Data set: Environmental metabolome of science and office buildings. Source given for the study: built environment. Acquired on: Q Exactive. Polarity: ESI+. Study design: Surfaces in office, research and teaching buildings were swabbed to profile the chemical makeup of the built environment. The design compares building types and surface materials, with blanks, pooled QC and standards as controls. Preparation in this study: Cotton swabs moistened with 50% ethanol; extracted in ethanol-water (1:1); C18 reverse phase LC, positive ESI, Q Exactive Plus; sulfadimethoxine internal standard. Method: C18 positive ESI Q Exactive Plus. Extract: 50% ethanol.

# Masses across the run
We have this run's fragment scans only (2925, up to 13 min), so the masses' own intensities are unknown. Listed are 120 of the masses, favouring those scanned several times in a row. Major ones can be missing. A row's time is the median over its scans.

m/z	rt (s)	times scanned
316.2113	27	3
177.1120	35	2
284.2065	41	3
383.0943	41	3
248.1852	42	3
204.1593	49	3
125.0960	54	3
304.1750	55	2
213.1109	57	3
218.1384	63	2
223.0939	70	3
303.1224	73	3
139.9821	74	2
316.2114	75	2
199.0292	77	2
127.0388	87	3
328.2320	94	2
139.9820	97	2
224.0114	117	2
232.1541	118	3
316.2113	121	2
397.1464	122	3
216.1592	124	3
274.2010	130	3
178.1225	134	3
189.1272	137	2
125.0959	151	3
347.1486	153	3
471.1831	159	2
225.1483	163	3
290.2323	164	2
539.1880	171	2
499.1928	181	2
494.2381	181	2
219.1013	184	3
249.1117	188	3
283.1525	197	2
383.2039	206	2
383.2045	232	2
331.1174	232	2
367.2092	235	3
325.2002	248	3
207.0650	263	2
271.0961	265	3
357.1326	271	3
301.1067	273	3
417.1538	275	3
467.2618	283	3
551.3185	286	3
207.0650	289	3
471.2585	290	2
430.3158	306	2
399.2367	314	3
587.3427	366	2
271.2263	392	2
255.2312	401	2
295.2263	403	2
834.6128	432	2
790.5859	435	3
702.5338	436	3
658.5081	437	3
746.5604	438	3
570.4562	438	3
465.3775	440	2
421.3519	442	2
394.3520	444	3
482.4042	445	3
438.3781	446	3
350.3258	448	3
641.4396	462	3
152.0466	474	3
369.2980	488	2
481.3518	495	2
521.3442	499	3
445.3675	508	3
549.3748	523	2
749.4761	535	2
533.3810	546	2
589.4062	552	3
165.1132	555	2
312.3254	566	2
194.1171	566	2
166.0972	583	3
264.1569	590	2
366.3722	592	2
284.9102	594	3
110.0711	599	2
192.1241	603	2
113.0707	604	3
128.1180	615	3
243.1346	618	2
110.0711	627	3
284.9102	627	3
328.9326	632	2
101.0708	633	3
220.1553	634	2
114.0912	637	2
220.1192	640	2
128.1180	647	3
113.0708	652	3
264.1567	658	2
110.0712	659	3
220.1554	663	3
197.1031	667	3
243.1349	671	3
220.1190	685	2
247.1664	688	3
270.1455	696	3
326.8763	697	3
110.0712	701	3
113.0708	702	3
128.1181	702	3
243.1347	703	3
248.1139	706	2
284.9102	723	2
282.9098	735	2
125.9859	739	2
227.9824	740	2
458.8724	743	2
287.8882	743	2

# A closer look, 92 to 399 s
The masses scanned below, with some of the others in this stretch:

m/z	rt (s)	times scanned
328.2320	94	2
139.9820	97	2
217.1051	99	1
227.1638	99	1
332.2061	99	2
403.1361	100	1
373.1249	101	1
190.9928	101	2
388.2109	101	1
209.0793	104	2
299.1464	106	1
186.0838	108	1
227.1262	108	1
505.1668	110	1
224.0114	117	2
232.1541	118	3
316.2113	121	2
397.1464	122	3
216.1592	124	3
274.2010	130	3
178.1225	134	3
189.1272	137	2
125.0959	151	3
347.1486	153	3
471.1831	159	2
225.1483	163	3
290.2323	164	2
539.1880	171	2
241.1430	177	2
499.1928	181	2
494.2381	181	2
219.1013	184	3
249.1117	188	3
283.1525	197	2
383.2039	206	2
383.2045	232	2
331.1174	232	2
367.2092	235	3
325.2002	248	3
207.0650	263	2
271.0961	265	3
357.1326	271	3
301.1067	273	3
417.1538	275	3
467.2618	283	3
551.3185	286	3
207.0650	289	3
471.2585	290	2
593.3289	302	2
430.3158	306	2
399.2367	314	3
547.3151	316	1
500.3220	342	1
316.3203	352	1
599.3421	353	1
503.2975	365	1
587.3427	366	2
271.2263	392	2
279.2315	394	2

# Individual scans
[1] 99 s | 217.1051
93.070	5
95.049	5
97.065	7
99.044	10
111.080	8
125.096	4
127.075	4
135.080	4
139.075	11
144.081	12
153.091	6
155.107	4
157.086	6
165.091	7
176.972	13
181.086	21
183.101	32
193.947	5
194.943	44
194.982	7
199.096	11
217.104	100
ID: By mass alone: 157.086 C8H13O3+, 155.107 C9H15O2+, 153.091 C9H13O2+, 127.075 C7H11O2+, 111.080 C7H11O+, 99.044 C5H7O2+, 97.065 C6H9O+, 95.049 C6H7O+, 93.070 C7H9+.

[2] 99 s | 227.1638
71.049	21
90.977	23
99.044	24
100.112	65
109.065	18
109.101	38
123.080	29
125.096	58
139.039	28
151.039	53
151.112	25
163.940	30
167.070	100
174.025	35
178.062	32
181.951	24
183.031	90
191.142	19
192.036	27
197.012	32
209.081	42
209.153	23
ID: Ion formula C13H23O3+; adduct and structure open. This scan alone may not settle the call. Much of the strong signal is not assigned to this ion.

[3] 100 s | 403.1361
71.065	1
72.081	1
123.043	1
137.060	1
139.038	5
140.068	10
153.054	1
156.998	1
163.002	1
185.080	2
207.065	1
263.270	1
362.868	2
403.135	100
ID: Tentative composition C19H24NaO8+. This scan alone may not settle the call.

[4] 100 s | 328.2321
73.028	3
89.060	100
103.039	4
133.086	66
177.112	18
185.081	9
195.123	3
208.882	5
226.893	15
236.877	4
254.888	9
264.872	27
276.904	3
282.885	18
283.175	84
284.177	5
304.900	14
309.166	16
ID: Tentative composition C14H34NO7+. Class: Organooxygen compounds.
Structure candidates for C14H30O7 [M+NH4]+, most likely first: CCOCCOCCOCCOCCOCCOCCO 0.28 | CCC(O)COCCOCCOCCOCCOCCO 0.07 | not listed 0.65
Peaks: m/z 89.060 C4H9O2+ | m/z 103.039 C4H7O3+ | m/z 133.086 C6H13O3+ | m/z 177.112 C8H17O4+ | m/z 283.175 C12H27O7+

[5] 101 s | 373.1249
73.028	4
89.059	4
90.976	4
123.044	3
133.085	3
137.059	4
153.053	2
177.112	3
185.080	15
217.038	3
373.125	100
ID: By mass alone: 133.085 C6H13O3+, 123.044 C7H7O2+, 89.059 C4H9O2+, 73.028 C3H5O2+. Often a marker: 133.085 (polyethylene glycol unit), 89.059 (polyethylene glycol unit); isomers are possible.

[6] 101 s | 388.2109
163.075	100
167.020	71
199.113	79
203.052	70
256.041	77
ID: Tentative composition C22H30NO5+. This scan alone may not settle the call.

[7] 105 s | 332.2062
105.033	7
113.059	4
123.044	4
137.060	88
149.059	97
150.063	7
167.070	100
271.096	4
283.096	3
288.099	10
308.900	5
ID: C16H30NO6+; most likely C16H26O6 as [M+NH4]+. No structure assigned. This scan alone may not settle the call.
Peaks: m/z 105.033 C7H5O+ | m/z 113.059 C6H9O2+ | m/z 137.060 C8H9O2+ | m/z 149.059 C9H9O2+ | m/z 167.070 C9H11O3+

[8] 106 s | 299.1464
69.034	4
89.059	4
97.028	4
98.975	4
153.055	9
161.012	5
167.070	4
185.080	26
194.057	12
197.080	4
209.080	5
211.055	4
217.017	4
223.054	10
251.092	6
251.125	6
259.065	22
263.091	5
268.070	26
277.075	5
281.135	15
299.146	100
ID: Tentative composition C13H24NaO6+.

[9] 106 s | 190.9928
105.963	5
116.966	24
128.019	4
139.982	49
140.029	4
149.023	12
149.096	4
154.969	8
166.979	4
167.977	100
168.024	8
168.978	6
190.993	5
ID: Likely inorganic or metal-containing ion.

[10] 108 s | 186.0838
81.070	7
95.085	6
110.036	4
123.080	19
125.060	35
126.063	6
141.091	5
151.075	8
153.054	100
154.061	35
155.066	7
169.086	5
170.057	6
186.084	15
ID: [M+H]+ of C9H12O4; probably 3,4,5-Trimethoxyphenol, COc1cc(O)cc(OC)c1OC or a near isomer. Class: Phenols. The selected precursor is its M+1 isotope peak.

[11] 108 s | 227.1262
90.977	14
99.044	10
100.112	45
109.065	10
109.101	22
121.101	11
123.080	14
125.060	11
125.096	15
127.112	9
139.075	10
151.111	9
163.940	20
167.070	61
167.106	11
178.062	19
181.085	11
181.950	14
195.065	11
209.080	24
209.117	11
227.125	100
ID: Losses from the precursor: H2O to 209.117, C2H6O to 181.085, C2H4O2 to 167.106. By mass alone: 151.111 C10H15O+, 139.075 C8H11O2+, 127.112 C8H15O+, 125.060 C7H9O2+, 123.080 C8H11O+, 109.101 C8H13+, 109.065 C7H9O+, 99.044 C5H7O2+.

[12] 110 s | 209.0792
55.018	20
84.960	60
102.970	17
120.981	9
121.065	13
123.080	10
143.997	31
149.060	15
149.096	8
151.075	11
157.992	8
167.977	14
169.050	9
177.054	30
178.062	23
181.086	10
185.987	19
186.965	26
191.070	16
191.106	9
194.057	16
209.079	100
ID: By mass alone: 169.050 C8H9O4+, 149.096 C10H13O+, 123.080 C8H11O+, 121.065 C8H9O+, 55.018 C3H3O+.

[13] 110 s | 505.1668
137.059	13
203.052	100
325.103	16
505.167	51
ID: Tentatively Hovetrichoside A, COc1cc(C(CO)C(OC2OC(CO)C(O)C(O)C2O)c2ccc(O)c(OC)c2)ccc1O or a related isomer (C23H30O11, [M+Na]+). Class: Stilbenes.
Peaks: m/z 137.059 C8H9O2+ | m/z 203.052 C6H12NaO6+ | m/z 505.167 C23H30NaO11+ (precursor)

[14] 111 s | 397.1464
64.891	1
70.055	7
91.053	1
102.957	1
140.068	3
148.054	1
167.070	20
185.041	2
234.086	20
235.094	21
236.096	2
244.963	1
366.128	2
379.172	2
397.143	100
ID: Losses from the precursor: C6H10O5 to 235.094. Tentative formulas, best first: C17H26NaO9+, score 0.51. The first would be C17H26O9 as [M+Na]+. If C17H26NaO9+: assigned ions: 235.094 C11H16NaO4+, 185.041 C6H10NaO5+, 167.070 C9H11O3+.

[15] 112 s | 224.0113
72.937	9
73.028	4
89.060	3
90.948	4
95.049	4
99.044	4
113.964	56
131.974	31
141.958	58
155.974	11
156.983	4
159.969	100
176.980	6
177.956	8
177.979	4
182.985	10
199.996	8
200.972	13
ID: Probably not a sample metabolite as such: iron adduct ion, FeC7H10N3O2+.

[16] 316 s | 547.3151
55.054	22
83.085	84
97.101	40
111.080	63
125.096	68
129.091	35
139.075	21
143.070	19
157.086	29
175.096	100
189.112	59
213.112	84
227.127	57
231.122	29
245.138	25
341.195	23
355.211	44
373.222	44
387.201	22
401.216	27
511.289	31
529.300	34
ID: C26H40FN8O4+ fits the precursor's mass; [M+H]+ of C26H39FN8O4. Structure not assigned.
Peaks: m/z 55.054 C4H7+ | m/z 83.085 C6H11+ | m/z 97.101 C7H13+ | m/z 111.080 C7H11O+ | m/z 129.091 C7H13O2+ | m/z 139.075 C8H11O2+ | m/z 143.070 C7H11O3+ | m/z 157.086 C8H13O3+ | m/z 175.096 C8H15O4+ | m/z 189.112 C9H17O4+ | m/z 213.112 C11H17O4+ | m/z 227.127 C12H19O4+ | m/z 231.122 C10H13N7+• | m/z 245.138 C11H15N7+• | m/z 355.211 C18H25N7O+• | m/z 401.216 C19H27N7O3+• | m/z 511.289 C26H37N7O4+•

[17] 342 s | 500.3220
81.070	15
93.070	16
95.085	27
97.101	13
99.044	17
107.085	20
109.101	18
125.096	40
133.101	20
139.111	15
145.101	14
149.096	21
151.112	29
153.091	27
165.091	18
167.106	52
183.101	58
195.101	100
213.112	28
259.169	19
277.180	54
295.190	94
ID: C26H46NO8+; most likely C26H42O8 as [M+NH4]+. No structure assigned.
Peaks: m/z 81.070 C6H9+ | m/z 93.070 C7H9+ | m/z 95.085 C7H11+ | m/z 97.101 C7H13+ | m/z 99.044 C5H7O2+ | m/z 107.085 C8H11+ | m/z 109.101 C8H13+ | m/z 133.101 C10H13+ | m/z 139.111 C9H15O+ | m/z 145.101 C11H13+ | m/z 149.096 C10H13O+ | m/z 151.112 C10H15O+ | m/z 153.091 C9H13O2+ | m/z 165.091 C10H13O2+ | m/z 167.106 C10H15O2+ | m/z 183.101 C10H15O3+ | m/z 195.101 C11H15O3+ | m/z 213.112 C11H17O4+ | m/z 259.169 C17H23O2+ | m/z 277.180 C17H25O3+ | m/z 295.190 C17H27O4+

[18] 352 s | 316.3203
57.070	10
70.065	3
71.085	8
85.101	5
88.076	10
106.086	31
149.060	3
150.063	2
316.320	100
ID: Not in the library, but it fragments like 2,2'-(Tetradecylimino)diethanol (CCCCCCCCCCCCCCN(CCO)CCO) offset by +14.0157 = +CH2. 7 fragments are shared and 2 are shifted. So [M+H]+ of C19H41NO2. The formula is firmer than the structure.
Peaks: m/z 57.070 C4H9+ | m/z 70.065 C4H8N+ | m/z 71.085 C5H11+ | m/z 85.101 C6H13+ | m/z 88.076 C4H10NO+ | m/z 106.086 C4H12NO2+ | m/z 316.320 C19H42NO2+ (precursor)

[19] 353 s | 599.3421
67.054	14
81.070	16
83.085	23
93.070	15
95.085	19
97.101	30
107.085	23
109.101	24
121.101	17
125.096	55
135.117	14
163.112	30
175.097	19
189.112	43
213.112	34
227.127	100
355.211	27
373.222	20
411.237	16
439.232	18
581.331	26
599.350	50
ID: Tentative composition C31H51O11+. This ion alone may not settle the call.
Peaks: m/z 67.054 C5H7+ | m/z 81.070 C6H9+ | m/z 83.085 C6H11+ | m/z 93.070 C7H9+ | m/z 95.085 C7H11+ | m/z 97.101 C7H13+ | m/z 107.085 C8H11+ | m/z 109.101 C8H13+ | m/z 135.117 C10H15+ | m/z 163.112 C11H15O+ | m/z 175.097 C8H15O4+ | m/z 189.112 C9H17O4+ | m/z 213.112 C11H17O4+ | m/z 227.127 C12H19O4+ | m/z 355.211 C19H31O6+ | m/z 373.222 C19H33O7+ | m/z 411.237 C22H35O7+ | m/z 439.232 C23H35O8+ | m/z 581.331 C31H49O10+

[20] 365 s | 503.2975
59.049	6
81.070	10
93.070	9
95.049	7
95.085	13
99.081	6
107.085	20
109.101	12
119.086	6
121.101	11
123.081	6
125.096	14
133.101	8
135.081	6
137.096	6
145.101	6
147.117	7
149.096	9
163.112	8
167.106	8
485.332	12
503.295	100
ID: Tentative composition C22H48O10P+. The call may need more than this one scan.
Structure candidates for C22H47O10P [M+H]+, most likely first: CCCCOCCOCCOP(=O)(OCCOCCOCCC)OCCOCCOCCC (in silico) 0.12 | not listed 0.88
Peaks: m/z 59.049 C3H7O+ | m/z 81.070 C6H9+ | m/z 93.070 C7H9+ | m/z 95.049 C6H7O+ | m/z 95.085 C7H11+ | m/z 99.081 C6H11O+ | m/z 107.085 C8H11+ | m/z 109.101 C8H13+ | m/z 119.086 C9H11+ | m/z 123.081 C8H11O+ | m/z 133.101 C10H13+ | m/z 135.081 C9H11O+ | m/z 137.096 C9H13O+ | m/z 145.101 C11H13+ | m/z 147.117 C11H15+ | m/z 149.096 C10H13O+ | m/z 163.112 C11H15O+ | m/z 167.106 C10H15O2+ | m/z 503.295 C22H48O10P+ (precursor)

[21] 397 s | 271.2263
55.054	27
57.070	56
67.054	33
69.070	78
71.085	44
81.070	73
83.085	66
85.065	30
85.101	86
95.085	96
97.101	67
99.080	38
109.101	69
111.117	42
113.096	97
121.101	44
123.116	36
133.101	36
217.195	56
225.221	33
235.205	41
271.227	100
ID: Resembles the [M+H-H2O]+ spectrum of FA 18:1;O2 (m/z 297.2424); the precursor differs by -C2H2. (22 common, 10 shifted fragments) Ion formula C16H31O3+. The formula is firmer than the structure.
Peaks: m/z 55.054 C4H7+ | m/z 57.070 C4H9+ | m/z 67.054 C5H7+ | m/z 69.070 C5H9+ | m/z 71.085 C5H11+ | m/z 81.070 C6H9+ | m/z 83.085 C6H11+ | m/z 85.101 C6H13+ | m/z 95.085 C7H11+ | m/z 97.101 C7H13+ | m/z 99.080 C6H11O+ | m/z 109.101 C8H13+ | m/z 111.117 C8H15+ | m/z 113.096 C7H13O+ | m/z 123.116 C9H15+ | m/z 133.101 C10H13+ | m/z 217.195 C16H25+ | m/z 235.205 C16H27O+ | m/z 271.227 C16H31O3+ (precursor)

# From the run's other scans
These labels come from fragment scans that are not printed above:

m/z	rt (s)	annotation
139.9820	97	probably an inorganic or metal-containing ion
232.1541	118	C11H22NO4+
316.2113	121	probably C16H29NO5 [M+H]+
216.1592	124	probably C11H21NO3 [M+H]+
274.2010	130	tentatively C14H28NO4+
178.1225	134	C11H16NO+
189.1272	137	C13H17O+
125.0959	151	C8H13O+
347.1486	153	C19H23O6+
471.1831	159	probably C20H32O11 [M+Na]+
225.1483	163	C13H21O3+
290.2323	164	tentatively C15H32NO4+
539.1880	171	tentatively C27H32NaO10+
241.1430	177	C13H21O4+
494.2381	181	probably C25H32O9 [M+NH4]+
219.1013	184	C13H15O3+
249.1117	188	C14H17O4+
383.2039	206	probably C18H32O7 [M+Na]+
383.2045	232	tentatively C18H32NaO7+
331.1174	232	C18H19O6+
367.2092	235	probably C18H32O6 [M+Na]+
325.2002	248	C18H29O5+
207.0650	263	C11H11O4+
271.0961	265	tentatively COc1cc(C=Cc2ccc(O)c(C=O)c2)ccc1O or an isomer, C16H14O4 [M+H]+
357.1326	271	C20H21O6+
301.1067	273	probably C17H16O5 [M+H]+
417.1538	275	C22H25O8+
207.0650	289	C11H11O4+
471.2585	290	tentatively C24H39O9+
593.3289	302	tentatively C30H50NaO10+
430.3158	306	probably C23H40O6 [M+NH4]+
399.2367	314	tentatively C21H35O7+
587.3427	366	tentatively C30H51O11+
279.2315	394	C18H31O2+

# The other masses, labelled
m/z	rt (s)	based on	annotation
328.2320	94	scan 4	tentatively C14H34NO7+
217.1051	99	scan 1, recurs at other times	unlabelled (perhaps background, or a peak's tail)
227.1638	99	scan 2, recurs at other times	probably C13H23O3+ (the spectrum may be mixed) (perhaps background, or a peak's tail)
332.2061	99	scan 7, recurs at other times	probably C16H26O6 [M+NH4]+ (perhaps background, or a peak's tail)
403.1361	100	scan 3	tentatively C19H24NaO8+
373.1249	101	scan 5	unlabelled
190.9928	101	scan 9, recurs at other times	probably an inorganic or metal-containing ion (perhaps background, or a peak's tail)
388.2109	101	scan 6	tentatively C22H30NO5+
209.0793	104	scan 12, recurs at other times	unlabelled (perhaps background, or a peak's tail)
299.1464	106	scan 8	tentatively C13H24NaO6+
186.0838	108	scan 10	perhaps an isotope peak of C9H13O4+
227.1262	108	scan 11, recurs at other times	unlabelled (perhaps background, or a peak's tail)
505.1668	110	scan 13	tentatively Hovetrichoside A or an isomer, C23H30O11 [M+Na]+
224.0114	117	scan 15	probably an iron adduct ion
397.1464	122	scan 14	unlabelled
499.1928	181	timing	probably [M+Na]+ of the molecule that gives 494.2381 (C25H32O9)
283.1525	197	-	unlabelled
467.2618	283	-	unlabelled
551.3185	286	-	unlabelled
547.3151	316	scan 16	probably C26H39FN8O4 [M+H]+
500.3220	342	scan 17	probably C26H42O8 [M+NH4]+
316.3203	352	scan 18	probably C19H41NO2 [M+H]+
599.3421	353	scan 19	tentatively C31H51O11+
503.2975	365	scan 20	tentatively C22H48O10P+
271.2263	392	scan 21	C16H31O3+

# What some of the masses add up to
- At 181 s, 2 masses probably come from one molecule, C25H32O9: 494.2381 [M+NH4]+ and 499.1928 [M+Na]+.